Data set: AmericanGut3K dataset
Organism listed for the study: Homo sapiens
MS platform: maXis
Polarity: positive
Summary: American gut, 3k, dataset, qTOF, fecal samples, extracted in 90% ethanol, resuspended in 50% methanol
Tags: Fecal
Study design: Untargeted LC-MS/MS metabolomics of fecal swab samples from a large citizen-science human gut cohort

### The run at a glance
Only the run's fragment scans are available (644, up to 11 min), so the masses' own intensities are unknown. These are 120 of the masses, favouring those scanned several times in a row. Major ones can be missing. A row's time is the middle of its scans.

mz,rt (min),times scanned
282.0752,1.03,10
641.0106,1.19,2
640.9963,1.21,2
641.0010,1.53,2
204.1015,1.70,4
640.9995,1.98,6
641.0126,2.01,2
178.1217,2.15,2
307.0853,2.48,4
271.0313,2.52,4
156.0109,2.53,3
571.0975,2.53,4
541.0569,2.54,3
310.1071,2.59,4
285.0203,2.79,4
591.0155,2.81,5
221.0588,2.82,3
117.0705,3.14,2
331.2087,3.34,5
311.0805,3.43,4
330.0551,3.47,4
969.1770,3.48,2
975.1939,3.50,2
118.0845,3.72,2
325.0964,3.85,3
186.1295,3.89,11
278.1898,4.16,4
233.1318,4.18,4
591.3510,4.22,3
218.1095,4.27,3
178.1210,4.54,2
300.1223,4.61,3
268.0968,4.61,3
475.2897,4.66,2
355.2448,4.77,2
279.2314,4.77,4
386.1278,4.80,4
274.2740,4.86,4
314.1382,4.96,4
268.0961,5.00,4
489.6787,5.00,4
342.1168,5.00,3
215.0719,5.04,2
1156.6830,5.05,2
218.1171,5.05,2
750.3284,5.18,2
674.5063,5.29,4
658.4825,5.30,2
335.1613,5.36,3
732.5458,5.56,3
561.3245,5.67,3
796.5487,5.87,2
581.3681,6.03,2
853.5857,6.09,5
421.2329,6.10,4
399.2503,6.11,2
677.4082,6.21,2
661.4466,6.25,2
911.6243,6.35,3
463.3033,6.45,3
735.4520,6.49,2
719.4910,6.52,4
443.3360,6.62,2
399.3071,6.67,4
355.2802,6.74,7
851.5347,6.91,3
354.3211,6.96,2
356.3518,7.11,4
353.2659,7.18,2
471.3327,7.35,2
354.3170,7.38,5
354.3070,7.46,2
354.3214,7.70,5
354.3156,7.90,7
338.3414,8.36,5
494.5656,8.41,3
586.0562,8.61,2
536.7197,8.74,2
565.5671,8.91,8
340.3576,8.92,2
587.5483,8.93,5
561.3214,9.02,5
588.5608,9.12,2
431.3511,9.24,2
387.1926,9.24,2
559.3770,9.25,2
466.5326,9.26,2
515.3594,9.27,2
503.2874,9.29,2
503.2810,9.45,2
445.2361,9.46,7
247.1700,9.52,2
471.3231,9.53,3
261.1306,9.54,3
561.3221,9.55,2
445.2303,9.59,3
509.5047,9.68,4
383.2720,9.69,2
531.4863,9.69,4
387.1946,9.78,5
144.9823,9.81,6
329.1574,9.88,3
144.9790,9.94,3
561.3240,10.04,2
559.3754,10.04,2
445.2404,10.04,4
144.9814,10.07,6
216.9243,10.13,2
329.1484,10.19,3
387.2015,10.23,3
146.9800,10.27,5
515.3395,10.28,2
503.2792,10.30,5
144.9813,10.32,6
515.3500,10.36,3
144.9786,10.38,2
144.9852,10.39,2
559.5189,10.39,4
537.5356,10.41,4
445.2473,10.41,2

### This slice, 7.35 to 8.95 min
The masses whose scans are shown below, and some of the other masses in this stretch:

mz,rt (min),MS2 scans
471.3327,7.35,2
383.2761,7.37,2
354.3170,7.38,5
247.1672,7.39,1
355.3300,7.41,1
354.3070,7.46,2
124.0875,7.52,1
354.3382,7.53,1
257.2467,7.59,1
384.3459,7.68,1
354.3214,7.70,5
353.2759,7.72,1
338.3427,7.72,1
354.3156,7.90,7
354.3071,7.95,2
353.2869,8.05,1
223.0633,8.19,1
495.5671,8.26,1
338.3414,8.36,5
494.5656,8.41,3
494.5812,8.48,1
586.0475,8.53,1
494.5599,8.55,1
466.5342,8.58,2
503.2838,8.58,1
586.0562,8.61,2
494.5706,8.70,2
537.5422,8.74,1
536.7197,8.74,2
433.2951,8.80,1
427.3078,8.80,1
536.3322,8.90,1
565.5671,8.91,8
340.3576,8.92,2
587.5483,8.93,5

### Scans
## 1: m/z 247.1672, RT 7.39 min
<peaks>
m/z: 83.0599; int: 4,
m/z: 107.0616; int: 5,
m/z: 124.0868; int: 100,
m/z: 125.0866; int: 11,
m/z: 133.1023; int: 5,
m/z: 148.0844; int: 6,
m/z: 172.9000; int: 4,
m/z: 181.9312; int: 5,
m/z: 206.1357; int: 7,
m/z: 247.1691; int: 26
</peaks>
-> The ion is C12H19N6+. A better scan would help confirm this.
Peak formulas, by exact mass: m/z 124.0868 C6H10N3+ (C6H9N3 lost)

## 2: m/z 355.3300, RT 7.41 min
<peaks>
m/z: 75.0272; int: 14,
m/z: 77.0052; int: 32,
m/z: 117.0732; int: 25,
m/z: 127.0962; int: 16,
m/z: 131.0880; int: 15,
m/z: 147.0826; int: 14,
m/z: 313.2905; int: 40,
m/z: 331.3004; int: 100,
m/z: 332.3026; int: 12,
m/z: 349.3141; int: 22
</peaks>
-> Unassigned.

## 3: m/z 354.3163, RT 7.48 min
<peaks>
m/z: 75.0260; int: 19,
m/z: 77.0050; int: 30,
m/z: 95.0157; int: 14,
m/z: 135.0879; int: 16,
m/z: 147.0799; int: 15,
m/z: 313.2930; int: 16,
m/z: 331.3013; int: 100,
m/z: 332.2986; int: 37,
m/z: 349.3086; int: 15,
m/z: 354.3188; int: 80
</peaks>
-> No annotation.

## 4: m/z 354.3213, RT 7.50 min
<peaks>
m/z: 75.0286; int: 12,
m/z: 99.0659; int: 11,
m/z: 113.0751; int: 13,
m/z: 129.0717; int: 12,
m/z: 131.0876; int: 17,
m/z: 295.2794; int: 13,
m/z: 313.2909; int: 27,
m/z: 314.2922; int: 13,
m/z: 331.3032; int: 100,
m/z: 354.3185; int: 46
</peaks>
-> Fragments with one fitting formula: 99.0659 C3H7N4+.

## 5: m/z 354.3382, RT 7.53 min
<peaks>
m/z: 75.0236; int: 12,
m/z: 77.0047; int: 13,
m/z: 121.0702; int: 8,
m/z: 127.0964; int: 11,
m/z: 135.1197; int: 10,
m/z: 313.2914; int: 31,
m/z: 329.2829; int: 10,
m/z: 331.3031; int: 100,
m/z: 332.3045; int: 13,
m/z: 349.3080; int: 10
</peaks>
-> Ion formula probably C22H44NO2+. A better scan would help confirm this. Some main peaks are unassigned, so the spectrum may be mixed.

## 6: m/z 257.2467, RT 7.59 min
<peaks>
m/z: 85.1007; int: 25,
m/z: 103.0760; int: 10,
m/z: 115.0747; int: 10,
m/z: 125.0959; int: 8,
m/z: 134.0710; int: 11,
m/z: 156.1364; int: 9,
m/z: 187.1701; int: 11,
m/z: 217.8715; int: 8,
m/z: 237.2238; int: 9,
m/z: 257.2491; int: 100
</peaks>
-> Fragments with one fitting formula: 103.0760 C5H11O2+, 85.1007 C6H13+.

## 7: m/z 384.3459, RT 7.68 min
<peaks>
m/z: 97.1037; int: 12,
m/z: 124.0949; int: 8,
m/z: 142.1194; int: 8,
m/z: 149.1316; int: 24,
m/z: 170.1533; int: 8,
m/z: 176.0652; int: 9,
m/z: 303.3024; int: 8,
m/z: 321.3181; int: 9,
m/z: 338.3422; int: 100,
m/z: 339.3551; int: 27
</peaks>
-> Ion formula probably C23H46NO3+.
Peak formulas, by exact mass: m/z 338.3422 C22H44NO+ (CH2O2 lost); m/z 303.3024 C22H39+; m/z 170.1533 C10H20NO+; m/z 149.1316 C11H17+

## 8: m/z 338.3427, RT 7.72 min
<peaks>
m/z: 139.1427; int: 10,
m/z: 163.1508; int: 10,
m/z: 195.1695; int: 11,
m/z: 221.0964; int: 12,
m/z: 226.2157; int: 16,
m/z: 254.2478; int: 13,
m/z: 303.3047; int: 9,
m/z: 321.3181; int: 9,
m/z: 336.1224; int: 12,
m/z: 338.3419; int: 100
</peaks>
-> Ion formula probably C22H44NO+.

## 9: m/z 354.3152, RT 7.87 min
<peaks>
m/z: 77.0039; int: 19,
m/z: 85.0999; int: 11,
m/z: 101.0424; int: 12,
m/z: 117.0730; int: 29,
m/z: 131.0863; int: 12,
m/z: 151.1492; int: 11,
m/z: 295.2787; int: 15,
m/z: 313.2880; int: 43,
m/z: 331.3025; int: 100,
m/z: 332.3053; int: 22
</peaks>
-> Fragments with one fitting formula: 131.0863 C10H11+.

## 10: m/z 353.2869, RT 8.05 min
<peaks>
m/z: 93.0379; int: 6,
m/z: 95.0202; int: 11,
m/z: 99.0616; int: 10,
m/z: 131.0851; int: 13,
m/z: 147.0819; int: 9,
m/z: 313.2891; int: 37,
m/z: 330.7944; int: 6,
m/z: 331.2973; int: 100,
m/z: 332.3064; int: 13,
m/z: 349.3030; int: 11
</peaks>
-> Fragments with one fitting formula: 131.0851 C10H11+.

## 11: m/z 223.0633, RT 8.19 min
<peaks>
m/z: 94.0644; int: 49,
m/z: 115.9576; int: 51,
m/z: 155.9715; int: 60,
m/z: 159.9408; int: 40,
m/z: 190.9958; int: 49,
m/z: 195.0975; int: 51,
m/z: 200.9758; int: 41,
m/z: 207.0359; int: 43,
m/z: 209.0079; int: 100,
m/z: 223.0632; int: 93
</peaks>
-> Ion formula probably C9H19S3+. A better scan would help confirm this. Some main peaks are unassigned, so the spectrum may be mixed.

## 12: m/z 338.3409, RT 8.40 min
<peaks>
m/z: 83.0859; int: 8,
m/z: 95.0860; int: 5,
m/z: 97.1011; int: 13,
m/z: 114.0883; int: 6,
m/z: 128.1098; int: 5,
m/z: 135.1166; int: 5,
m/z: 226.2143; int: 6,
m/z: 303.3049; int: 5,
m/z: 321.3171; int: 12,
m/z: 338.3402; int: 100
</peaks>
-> The ion is C22H44NO+. A better scan would help confirm this.

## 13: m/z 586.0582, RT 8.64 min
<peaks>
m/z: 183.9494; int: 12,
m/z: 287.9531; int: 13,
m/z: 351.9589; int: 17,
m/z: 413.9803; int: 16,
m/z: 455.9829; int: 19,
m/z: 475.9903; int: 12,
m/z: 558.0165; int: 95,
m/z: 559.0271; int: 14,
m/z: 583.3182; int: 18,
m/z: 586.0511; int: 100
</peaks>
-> Ion formula probably C23H18BrN9NaO4+. A better scan would help confirm this.

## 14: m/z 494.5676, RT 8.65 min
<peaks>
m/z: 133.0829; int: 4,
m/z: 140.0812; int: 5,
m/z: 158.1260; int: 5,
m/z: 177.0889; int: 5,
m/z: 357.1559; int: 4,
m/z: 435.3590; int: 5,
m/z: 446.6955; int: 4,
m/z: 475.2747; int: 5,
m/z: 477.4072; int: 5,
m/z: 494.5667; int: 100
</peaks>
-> Ion formula probably C34H72N+. A better scan would help confirm this.

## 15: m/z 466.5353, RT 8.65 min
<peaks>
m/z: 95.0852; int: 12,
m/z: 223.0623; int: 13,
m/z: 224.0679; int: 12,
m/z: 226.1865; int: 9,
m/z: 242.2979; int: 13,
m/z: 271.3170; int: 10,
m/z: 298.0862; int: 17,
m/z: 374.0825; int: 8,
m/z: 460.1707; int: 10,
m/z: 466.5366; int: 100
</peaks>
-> Ion formula probably C32H68N+. A better scan would help confirm this.

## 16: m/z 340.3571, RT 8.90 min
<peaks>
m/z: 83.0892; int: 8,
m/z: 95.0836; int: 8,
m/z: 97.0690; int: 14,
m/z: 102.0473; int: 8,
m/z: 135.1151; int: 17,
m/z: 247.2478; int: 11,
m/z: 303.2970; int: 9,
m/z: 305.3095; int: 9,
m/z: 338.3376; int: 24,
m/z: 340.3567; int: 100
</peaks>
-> Ion formula probably C22H46NO+. A better scan would help confirm this.

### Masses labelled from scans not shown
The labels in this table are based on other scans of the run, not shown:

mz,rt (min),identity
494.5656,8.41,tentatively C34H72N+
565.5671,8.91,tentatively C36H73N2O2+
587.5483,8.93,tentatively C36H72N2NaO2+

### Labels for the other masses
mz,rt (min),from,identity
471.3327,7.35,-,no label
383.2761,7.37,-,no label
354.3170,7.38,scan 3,no label
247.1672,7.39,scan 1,probably C12H19N6+
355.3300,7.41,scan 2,no label
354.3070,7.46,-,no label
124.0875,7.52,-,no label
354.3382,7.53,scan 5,tentatively C22H44NO2+ (the spectrum may be mixed)
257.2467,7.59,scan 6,no label
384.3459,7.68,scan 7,tentatively C23H46NO3+
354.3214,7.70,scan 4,no label
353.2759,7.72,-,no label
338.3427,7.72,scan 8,tentatively C22H44NO+
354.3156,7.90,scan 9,no label
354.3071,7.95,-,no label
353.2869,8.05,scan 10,no label
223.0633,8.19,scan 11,tentatively C9H19S3+ (the spectrum may be mixed)
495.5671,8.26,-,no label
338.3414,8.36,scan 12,probably C22H44NO+
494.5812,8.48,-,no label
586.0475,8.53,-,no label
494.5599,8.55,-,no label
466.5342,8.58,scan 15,tentatively C32H68N+
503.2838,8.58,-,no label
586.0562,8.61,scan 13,tentatively C23H18BrN9NaO4+
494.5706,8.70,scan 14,tentatively C34H72N+
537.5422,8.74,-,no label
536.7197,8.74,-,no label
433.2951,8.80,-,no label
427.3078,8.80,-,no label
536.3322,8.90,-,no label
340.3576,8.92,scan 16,tentatively C22H46NO+